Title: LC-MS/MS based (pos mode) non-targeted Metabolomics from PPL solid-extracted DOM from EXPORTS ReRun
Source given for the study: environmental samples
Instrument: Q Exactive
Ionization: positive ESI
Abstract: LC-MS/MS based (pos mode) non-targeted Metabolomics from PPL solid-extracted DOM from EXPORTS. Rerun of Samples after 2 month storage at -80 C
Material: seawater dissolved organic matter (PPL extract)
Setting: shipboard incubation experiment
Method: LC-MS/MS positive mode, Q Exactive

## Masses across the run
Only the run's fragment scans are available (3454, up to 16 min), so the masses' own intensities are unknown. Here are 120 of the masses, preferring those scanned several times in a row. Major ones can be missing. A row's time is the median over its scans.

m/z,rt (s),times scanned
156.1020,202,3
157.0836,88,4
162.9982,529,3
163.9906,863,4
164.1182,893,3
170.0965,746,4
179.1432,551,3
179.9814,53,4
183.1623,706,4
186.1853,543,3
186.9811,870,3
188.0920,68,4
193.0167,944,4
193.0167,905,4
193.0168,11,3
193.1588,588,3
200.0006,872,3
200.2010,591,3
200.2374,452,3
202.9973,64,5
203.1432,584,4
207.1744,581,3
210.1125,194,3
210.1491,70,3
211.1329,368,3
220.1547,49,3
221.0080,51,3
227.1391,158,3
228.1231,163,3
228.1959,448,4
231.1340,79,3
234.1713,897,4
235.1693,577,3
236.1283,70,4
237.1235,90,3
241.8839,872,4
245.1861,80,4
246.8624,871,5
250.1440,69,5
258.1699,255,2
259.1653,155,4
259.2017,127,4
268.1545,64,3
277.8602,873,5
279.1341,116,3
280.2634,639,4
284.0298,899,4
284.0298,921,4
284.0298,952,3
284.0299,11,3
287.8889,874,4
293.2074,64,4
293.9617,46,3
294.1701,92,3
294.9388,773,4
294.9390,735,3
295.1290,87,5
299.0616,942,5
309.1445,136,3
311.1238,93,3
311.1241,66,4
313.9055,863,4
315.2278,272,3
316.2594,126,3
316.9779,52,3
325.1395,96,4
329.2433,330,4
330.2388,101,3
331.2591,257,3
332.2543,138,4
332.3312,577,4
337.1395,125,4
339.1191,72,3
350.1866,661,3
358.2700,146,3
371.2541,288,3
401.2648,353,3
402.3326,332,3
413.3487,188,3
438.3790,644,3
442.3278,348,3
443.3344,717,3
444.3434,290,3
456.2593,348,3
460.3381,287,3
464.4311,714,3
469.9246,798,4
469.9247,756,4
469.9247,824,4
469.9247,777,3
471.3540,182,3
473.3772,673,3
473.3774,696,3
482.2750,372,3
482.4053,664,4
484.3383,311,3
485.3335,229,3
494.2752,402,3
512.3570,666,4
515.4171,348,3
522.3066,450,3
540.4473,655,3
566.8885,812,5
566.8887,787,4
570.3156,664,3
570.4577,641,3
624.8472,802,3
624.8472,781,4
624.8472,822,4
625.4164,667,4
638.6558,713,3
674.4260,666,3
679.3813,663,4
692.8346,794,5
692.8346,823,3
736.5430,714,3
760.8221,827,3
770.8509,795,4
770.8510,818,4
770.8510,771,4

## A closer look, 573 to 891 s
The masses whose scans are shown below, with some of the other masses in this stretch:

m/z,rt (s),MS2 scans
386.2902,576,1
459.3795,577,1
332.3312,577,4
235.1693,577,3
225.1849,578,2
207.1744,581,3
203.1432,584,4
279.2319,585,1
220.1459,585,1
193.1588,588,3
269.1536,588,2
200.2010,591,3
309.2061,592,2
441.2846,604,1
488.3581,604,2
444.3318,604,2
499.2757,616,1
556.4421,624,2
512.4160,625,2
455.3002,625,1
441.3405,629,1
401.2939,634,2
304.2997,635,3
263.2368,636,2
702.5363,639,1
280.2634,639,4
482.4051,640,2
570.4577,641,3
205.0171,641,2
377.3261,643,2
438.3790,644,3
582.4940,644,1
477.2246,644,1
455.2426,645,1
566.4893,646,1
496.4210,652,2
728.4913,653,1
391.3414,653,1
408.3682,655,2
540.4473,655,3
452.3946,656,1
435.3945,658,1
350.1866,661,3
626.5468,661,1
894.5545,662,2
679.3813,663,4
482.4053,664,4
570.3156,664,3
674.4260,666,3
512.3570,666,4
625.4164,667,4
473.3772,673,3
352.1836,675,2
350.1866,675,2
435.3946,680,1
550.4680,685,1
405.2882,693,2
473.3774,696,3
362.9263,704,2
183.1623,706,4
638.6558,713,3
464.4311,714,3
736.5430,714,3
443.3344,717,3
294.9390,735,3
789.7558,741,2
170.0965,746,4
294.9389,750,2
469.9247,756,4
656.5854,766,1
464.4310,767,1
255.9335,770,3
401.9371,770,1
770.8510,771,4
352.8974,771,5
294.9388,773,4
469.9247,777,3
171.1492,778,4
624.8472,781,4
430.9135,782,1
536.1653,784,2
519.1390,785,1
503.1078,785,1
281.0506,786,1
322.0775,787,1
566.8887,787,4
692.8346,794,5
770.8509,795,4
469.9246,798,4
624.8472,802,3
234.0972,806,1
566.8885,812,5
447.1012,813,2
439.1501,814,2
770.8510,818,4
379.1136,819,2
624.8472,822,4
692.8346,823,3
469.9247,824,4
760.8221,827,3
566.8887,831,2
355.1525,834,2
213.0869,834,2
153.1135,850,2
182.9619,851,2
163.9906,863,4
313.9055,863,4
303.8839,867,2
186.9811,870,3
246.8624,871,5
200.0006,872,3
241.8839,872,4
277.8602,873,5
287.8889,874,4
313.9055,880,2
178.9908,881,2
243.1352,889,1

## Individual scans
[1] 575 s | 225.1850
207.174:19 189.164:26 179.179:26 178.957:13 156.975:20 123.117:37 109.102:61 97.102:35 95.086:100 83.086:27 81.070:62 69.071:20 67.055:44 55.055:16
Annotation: Composition C14H25O2+; not identified further.
Peak assignments: m/z 55.055 C4H7+; m/z 67.055 C5H7+; m/z 69.071 C5H9+; m/z 81.070 C6H9+; m/z 83.086 C6H11+; m/z 95.086 C7H11+; m/z 97.102 C7H13+; m/z 109.102 C8H13+; m/z 123.117 C9H15+; m/z 179.179 C13H23+ (loss of CH2O2); m/z 189.164 C14H21+ (loss of 2 H2O)

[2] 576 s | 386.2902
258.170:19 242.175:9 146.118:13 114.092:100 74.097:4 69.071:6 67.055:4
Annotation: Likely formula C21H39NO5 ([M+H]+, ion C21H40NO5+). Likely class: Fatty Acyls.
Peak assignments: m/z 67.055 C5H7+; m/z 69.071 C5H9+; m/z 74.097 C4H12N+; m/z 114.092 C6H12NO+; m/z 146.118 C7H16NO2+; m/z 242.175 C13H24NO3+; m/z 258.170 C13H24NO4+

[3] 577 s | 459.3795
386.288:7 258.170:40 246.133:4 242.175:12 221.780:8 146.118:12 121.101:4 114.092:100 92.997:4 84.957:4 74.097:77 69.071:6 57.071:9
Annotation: Best ion formula, uncertain: C25H51N2O5+. Another ion of the same compound would help confirm this.
Peak assignments: m/z 57.071 C4H9+; m/z 69.071 C5H9+; m/z 74.097 C4H12N+; m/z 114.092 C6H12NO+; m/z 121.101 C9H13+; m/z 146.118 C7H16NO2+; m/z 242.175 C13H24NO3+; m/z 258.170 C13H24NO4+

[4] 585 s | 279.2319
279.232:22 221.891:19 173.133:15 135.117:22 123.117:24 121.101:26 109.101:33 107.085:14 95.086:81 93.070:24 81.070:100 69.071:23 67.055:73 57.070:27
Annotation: Composition C18H31O2+; not identified further. Likely class: Fatty Acyls.
Peak assignments: m/z 57.070 C4H9+; m/z 67.055 C5H7+; m/z 69.071 C5H9+; m/z 81.070 C6H9+; m/z 93.070 C7H9+; m/z 95.086 C7H11+; m/z 107.085 C8H11+; m/z 109.101 C8H13+; m/z 121.101 C9H13+; m/z 123.117 C9H15+; m/z 135.117 C10H15+; m/z 279.232 C18H31O2+ (precursor)

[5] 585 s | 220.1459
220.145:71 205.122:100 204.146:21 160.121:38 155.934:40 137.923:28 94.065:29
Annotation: Likely formula C12H17N3O ([M+H]+, ion C12H18N3O+).
Peak assignments: m/z 94.065 C6H8N+; m/z 205.122 C11H15N3O+•; m/z 220.145 C12H18N3O+ (precursor)

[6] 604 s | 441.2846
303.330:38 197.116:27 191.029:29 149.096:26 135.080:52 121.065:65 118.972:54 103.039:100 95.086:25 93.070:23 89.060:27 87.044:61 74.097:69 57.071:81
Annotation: Likely formula C24H40O7 ([M+H]+, ion C24H41O7+).
Structure candidates for C24H40O7 [M+H]+, most likely first: CCCCCCCCc1ccc(OCCOCCOCCOCCOCC(=O)O)cc1, p=0.28; CCCCCC(C)(C)c1ccc(OCCOCCOCCOCCOCC(=O)O)cc1, p=0.04; CC(C)(C)CC(C)(C)c1ccc(OCCOCCOCCOCCOCC(=O)O)cc1 (in silico), p=0.03; other, p=0.65
Peak assignments: m/z 57.071 C4H9+; m/z 87.044 C4H7O2+; m/z 93.070 C7H9+; m/z 95.086 C7H11+; m/z 103.039 C4H7O3+; m/z 121.065 C8H9O+; m/z 135.080 C9H11O+; m/z 149.096 C10H13O+

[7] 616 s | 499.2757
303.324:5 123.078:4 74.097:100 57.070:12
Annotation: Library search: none. Formula: undetermined. Fragments with one fitting formula: 74.097 C4H12N+, 57.070 C4H9+.

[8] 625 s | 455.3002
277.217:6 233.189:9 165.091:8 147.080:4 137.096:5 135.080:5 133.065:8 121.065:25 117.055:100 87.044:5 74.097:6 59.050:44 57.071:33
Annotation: [M+H]+ of C25H42O7; a weak lead is CCCCCCCCc1ccc(OCCOCCOCCOCCOCC(=O)OC)cc1 or something close to it. Likely class: Phenol ethers.
Structure candidates for C25H42O7 [M+H]+, most likely first: CCCCCCCCc1ccc(OCCOCCOCCOCCOCC(=O)OC)cc1, p=0.35; other, p=0.65
Peak assignments: m/z 57.071 C4H9+; m/z 59.050 C3H7O+; m/z 87.044 C4H7O2+; m/z 117.055 C5H9O3+; m/z 121.065 C8H9O+; m/z 133.065 C9H9O+; m/z 137.096 C9H13O+; m/z 147.080 C10H11O+; m/z 165.091 C10H13O2+; m/z 277.217 C18H29O2+

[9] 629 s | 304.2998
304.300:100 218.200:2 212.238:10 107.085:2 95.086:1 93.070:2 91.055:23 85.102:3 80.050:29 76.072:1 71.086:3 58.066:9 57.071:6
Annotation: Composition C21H38N+; not identified further.
Peak assignments: m/z 57.071 C4H9+; m/z 58.066 C3H8N+; m/z 71.086 C5H11+; m/z 80.050 C5H6N+; m/z 85.102 C6H13+; m/z 91.055 C7H7+; m/z 93.070 C7H9+; m/z 95.086 C7H11+; m/z 107.085 C8H11+; m/z 212.238 C14H30N+ (loss of C7H8); m/z 304.300 C21H38N+ (precursor)

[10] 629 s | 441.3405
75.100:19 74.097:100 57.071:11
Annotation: Best ion formula, uncertain: C25H46NO5+. What was isolated is the M+1 isotope of that ion.

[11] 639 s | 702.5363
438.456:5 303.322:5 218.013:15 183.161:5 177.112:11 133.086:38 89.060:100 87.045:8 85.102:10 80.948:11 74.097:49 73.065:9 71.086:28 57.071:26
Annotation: Composition C35H76NO12+; not identified further. Likely class: Organooxygen compounds.
Peak assignments: m/z 57.071 C4H9+; m/z 71.086 C5H11+; m/z 73.065 C4H9O+; m/z 85.102 C6H13+; m/z 87.045 C4H7O2+; m/z 89.060 C4H9O2+; m/z 133.086 C6H13O3+; m/z 177.112 C8H17O4+

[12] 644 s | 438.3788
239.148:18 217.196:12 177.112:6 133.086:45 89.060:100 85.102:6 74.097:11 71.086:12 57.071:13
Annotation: Likely formula C23H48O6 ([M+NH4]+, ion C23H52NO6+). Likely class: Organooxygen compounds.
Structure candidates for C23H48O6 [M+NH4]+, most likely first: 2-[2-[2-[2-(2-tridecoxyethoxy)ethoxy]ethoxy]ethoxy]ethanol, CCCCCCCCCCCCCOCCOCCOCCOCCOCCO, p=0.19; CCCCCCCCCCCC(C)OCCOCCOCCOCCOCCO (in silico), p=0.13; other, p=0.68
Peak assignments: m/z 57.071 C4H9+; m/z 71.086 C5H11+; m/z 85.102 C6H13+; m/z 217.196 C16H25+

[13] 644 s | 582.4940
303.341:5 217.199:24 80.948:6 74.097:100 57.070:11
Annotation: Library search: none. Formula: undetermined. Fragments with one fitting formula: 74.097 C4H12N+, 57.070 C4H9+.

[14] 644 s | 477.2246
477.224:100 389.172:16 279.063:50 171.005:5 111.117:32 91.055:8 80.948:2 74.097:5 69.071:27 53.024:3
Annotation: [M+Na]+ of C27H34O6; a weak lead is CC(C)C(=O)OCC(C)(C)C(OC(=O)c1ccccc1C(=O)OCc1ccccc1)C(C)C or something close to it. Likely class: Benzene and substituted derivatives.
Peak assignments: m/z 69.071 C5H9+; m/z 91.055 C7H7+; m/z 111.117 C8H15+; m/z 279.063 C15H12NaO4+; m/z 477.224 C27H34NaO6+ (precursor)

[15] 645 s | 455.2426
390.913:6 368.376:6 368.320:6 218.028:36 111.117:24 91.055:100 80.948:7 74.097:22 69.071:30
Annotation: Appears at about the same time as scan 14, and together they fit one molecule, C27H34O6, as [M+Na]+ there and [M+H]+ here. The ion is then C27H35O6+.
Peak assignments: m/z 69.071 C5H9+; m/z 91.055 C7H7+; m/z 111.117 C8H15+

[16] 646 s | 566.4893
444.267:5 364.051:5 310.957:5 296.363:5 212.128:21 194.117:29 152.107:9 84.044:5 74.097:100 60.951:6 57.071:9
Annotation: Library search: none. Formula: undetermined. Fragments with one fitting formula: 74.097 C4H12N+, 57.071 C4H9+.

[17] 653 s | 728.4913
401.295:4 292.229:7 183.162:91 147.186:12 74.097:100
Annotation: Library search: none. Candidate ion formulas, none certain: C46H67ClN3O2+ 0.19. Fragments with one fitting formula: 74.097 C4H12N+.

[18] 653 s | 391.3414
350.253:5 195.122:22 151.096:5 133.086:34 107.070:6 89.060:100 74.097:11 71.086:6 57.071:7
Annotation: Likely 2-[2-[2-(2-tetradecoxyethoxy)ethoxy]ethoxy]ethanol, CCCCCCCCCCCCCCOCCOCCOCCOCCO or a close isomer (C22H46O5, [M+H]+). Likely class: Organooxygen compounds.
Peak assignments: m/z 57.071 C4H9+; m/z 71.086 C5H11+; m/z 107.070 C4H11O3+; m/z 151.096 C6H15O4+; m/z 195.122 C8H19O5+

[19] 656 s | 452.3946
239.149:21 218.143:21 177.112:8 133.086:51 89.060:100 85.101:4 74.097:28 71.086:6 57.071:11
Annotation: Composition C24H54NO6+; not identified further. Likely class: Organooxygen compounds.
Peak assignments: m/z 57.071 C4H9+; m/z 71.086 C5H11+; m/z 85.101 C6H13+; m/z 239.149 C10H23O6+

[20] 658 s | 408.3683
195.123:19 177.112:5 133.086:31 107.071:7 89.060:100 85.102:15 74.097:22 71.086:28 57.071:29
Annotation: Comes out with scan 18, and together they fit one molecule, C22H46O5, as [M+H]+ there and [M+NH4]+ here. So this ion is probably C22H50NO5+.
Peak assignments: m/z 57.071 C4H9+; m/z 71.086 C5H11+; m/z 85.102 C6H13+; m/z 107.071 C4H11O3+; m/z 195.123 C8H19O5+

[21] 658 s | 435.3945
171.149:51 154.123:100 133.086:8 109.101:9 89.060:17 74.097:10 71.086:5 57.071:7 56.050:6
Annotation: Composition C27H51N2O2+; not identified further.
Peak assignments: m/z 56.050 C3H6N+; m/z 57.071 C4H9+; m/z 71.086 C5H11+; m/z 74.097 C4H12N+; m/z 109.101 C8H13+; m/z 154.123 C9H16NO+; m/z 171.149 C9H19N2O+

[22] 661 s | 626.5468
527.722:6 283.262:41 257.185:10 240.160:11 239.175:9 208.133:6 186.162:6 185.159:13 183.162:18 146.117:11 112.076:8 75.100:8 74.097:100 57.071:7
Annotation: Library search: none. Formula: undetermined. Fragments with one fitting formula: 112.076 C6H10NO+, 74.097 C4H12N+.

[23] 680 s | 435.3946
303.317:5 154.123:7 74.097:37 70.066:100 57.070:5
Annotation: Level 4: C27H50N2O2 | [M+H]+.
Peak assignments: m/z 57.070 C4H9+; m/z 70.066 C4H8N+; m/z 74.097 C4H12N+; m/z 154.123 C9H16NO+

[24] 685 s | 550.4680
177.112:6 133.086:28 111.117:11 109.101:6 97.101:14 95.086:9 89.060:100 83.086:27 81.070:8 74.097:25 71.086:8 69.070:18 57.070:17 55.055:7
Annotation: Composition C30H64NO7+; not identified further. Likely class: Organooxygen compounds.
Peak assignments: m/z 55.055 C4H7+; m/z 57.070 C4H9+; m/z 69.070 C5H9+; m/z 71.086 C5H11+; m/z 81.070 C6H9+; m/z 83.086 C6H11+; m/z 95.086 C7H11+; m/z 97.101 C7H13+; m/z 109.101 C8H13+; m/z 111.117 C8H15+

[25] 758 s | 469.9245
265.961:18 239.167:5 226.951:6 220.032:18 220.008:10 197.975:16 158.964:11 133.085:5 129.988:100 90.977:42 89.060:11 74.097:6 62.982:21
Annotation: Likely inorganic or metal-containing ion.

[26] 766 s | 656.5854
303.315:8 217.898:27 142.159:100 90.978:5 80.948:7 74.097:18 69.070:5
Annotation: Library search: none. Formula: undetermined. Fragments with one fitting formula: 142.159 C9H20N+, 74.097 C4H12N+.

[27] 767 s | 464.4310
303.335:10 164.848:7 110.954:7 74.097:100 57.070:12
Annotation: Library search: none. Formula: undetermined. Fragments with one fitting formula: 74.097 C4H12N+, 57.070 C4H9+.

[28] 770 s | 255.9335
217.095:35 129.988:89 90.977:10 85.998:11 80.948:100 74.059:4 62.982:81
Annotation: Likely inorganic or metal-containing ion.

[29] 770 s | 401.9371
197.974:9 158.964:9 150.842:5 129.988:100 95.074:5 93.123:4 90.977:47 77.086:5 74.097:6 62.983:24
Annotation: Likely inorganic or metal-containing ion.

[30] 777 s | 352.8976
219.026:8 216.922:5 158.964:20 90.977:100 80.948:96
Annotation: Likely inorganic or metal-containing ion.

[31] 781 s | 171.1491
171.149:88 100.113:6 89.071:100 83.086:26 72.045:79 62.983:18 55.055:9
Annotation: Likely formula C9H18N2O ([M+H]+, ion C9H19N2O+).
Structure candidates for C9H18N2O [M+H]+, most likely first: 3-Cyclohexyl-1,1-dimethylurea, CN(C)C(=O)NC1CCCCC1, p=0.19; other, p=0.81
Peak assignments: m/z 55.055 C4H7+; m/z 72.045 C3H6NO+ (loss of C6H13N); m/z 83.086 C6H11+ (loss of C3H8N2O); m/z 89.071 C3H9N2O+ (loss of C6H10); m/z 100.113 C6H14N+ (loss of C3H5NO); m/z 171.149 C9H19N2O+ (precursor)

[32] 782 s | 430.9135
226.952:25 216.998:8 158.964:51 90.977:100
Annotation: Likely salt cluster ion.

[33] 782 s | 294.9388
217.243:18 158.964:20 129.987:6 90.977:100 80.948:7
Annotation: Likely salt cluster ion.

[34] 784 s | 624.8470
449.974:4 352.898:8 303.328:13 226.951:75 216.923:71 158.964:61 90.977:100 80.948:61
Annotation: Likely inorganic or metal-containing ion.

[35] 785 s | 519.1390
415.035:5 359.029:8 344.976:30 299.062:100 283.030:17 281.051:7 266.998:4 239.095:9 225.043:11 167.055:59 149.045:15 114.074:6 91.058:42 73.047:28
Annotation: Likely siloxane background ion.

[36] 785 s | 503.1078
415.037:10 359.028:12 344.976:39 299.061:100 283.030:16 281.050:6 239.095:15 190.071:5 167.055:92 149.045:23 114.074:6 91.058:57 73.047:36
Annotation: Likely siloxane background ion.

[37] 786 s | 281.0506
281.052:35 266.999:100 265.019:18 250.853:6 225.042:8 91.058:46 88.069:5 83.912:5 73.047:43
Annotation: Likely siloxane background ion.

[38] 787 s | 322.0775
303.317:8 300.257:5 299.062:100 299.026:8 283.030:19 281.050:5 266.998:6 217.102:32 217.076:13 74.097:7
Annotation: Likely siloxane background ion.

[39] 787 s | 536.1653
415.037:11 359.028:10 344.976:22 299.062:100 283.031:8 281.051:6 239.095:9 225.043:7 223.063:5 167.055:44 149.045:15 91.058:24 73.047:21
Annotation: Likely siloxane background ion.

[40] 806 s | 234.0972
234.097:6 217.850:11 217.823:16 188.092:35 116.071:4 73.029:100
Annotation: Composition C9H16NO6+; not identified further. Likely class: Carboxylic acids and derivatives.
Structure candidates for C9H15NO6 [M+H]+, most likely first: 2-[bis(2-formyloxyethyl)amino]ethyl formate, O=COCCN(CCOC=O)CCOC=O, p=0.42; 3-[bis(2-formyloxyethyl)amino]propanoic acid, O=COCCN(CCOC=O)CCC(=O)O, p=0.05; 3-[bis(2-carboxyethyl)amino]propanoic acid, O=C(O)CCN(CCC(=O)O)CCC(=O)O, p=0.04; other, p=0.49
Peak assignments: m/z 73.029 C3H5O2+; m/z 116.071 C5H10NO2+; m/z 188.092 C8H14NO4+ (loss of CH2O2); m/z 234.097 C9H16NO6+ (precursor)

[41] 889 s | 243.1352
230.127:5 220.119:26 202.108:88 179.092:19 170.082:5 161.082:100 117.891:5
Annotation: Composition C12H15N6+; not identified further. Another ion of the same compound would help confirm this.

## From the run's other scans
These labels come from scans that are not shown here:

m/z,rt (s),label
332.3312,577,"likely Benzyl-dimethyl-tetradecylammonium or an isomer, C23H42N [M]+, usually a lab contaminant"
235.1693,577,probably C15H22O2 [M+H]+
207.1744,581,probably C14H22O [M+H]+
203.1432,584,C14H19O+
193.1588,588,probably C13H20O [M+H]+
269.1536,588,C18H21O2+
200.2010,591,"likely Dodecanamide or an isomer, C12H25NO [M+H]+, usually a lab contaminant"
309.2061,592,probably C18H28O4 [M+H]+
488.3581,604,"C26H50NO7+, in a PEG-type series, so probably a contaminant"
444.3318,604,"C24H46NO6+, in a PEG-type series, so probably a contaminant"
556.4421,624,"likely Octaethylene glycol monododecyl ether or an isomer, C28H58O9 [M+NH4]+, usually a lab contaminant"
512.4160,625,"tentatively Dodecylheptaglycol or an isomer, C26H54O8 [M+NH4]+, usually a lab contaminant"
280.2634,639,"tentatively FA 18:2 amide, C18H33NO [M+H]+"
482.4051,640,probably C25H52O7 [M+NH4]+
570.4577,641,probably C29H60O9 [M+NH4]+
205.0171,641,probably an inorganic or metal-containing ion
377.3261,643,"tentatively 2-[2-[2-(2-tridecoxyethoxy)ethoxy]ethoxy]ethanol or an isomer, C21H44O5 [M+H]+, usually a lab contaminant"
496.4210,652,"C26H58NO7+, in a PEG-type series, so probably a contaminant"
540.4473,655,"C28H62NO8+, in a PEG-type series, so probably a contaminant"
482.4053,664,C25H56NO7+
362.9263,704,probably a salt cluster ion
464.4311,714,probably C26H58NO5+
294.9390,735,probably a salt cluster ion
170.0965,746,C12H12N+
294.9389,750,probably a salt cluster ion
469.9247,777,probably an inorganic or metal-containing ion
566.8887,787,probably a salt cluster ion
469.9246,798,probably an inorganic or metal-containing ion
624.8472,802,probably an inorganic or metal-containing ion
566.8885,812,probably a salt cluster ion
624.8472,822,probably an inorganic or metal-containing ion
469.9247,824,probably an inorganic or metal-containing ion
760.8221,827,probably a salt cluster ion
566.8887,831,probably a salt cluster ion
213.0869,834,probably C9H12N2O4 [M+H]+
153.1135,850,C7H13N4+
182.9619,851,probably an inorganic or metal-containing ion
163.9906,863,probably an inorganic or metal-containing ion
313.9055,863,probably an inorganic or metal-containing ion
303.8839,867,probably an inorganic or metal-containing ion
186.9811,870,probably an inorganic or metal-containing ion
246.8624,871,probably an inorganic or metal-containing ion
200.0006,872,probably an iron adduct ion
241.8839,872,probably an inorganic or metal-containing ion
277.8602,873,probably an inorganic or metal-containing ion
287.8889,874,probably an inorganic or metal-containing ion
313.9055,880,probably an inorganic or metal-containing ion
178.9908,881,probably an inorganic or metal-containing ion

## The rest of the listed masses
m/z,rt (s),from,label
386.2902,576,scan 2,probably C21H39NO5 [M+H]+
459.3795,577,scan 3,tentatively C25H51N2O5+
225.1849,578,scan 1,C14H25O2+
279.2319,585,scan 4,C18H31O2+
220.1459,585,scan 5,probably C12H17N3O [M+H]+
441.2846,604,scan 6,probably C24H40O7 [M+H]+
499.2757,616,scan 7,unknown
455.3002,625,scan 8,"tentatively CCCCCCCCc1ccc(OCCOCCOCCOCCOCC(=O)OC)cc1 or an isomer, C25H42O7 [M+H]+, usually a lab contaminant"
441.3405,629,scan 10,perhaps an isotope peak of C25H46NO5+
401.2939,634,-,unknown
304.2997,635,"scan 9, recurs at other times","C21H38N+ (perhaps background, or a peak's tail)"
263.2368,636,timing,probably [M+H-NH3]+ of the molecule that gives 280.2634 (tentatively FA 18:2 amide)
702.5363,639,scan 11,C35H76NO12+
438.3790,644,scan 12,probably C23H48O6 [M+NH4]+
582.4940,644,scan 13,unknown
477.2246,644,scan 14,"tentatively CC(C)C(=O)OCC(C)(C)C(OC(=O)c1ccccc1C(=O)OCc1ccccc1)C(C)C or an isomer, C27H34O6 [M+Na]+, usually a lab contaminant"
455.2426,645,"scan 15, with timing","probably [M+H]+ of the molecule that gives 477.2246 (C27H34O6), usually a lab contaminant"
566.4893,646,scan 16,unknown
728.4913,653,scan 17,unknown
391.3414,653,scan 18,"likely 2-[2-[2-(2-tetradecoxyethoxy)ethoxy]ethoxy]ethanol or an isomer, C22H46O5 [M+H]+, usually a lab contaminant"
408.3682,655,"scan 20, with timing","probably [M+NH4]+ of the molecule that gives 391.3414 (C22H46O5), usually a lab contaminant"
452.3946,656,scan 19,"C24H54NO6+, in a PEG-type series, so probably a contaminant"
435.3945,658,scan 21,C27H51N2O2+
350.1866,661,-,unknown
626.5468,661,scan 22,unknown
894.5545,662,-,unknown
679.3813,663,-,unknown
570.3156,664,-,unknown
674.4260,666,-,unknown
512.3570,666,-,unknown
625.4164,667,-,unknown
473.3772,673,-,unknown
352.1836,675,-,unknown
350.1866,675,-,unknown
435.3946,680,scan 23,probably C27H50N2O2 [M+H]+
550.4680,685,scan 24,C30H64NO7+
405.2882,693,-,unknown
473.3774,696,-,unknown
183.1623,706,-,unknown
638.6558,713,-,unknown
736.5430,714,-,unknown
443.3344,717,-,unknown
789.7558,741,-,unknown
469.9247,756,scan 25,probably an inorganic or metal-containing ion
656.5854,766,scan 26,unknown
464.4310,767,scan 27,unknown
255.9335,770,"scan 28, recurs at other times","probably an inorganic or metal-containing ion (perhaps background, or a peak's tail)"
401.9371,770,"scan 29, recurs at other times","probably an inorganic or metal-containing ion (perhaps background, or a peak's tail)"
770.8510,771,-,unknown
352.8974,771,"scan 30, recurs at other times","probably an inorganic or metal-containing ion (perhaps background, or a peak's tail)"
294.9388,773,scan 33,probably a salt cluster ion
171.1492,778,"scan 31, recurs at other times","probably C9H18N2O [M+H]+ (perhaps background, or a peak's tail)"
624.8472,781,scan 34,probably an inorganic or metal-containing ion
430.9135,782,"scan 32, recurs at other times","probably a salt cluster ion (perhaps background, or a peak's tail)"
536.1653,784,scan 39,probably a siloxane background ion
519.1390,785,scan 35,probably a siloxane background ion
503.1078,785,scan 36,probably a siloxane background ion
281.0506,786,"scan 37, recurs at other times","probably a siloxane background ion (perhaps background, or a peak's tail)"
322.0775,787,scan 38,probably a siloxane background ion
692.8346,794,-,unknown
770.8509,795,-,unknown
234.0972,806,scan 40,C9H16NO6+
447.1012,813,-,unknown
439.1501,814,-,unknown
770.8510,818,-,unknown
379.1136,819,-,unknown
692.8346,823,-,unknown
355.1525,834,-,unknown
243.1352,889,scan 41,probably C12H15N6+

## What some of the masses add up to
- At 639 s, 2 masses probably come from one molecule, tentatively FA 18:2 amide (C18H33NO): 280.2634 [M+H]+ and 263.2368 [M+H-NH3]+.
- At 644 s, 2 masses probably come from one molecule, tentatively CC(C)C(=O)OCC(C)(C)C(OC(=O)c1ccccc1C(=O)OCc1ccccc1)C(C)C or an isomer (C27H34O6), usually a lab contaminant: 477.2246 [M+Na]+ and 455.2426 [M+H]+.
- At 653 s, 2 masses probably come from one molecule, likely 2-[2-[2-(2-tetradecoxyethoxy)ethoxy]ethoxy]ethanol or an isomer (C22H46O5), usually a lab contaminant: 391.3414 [M+H]+ and 408.3682 [M+NH4]+.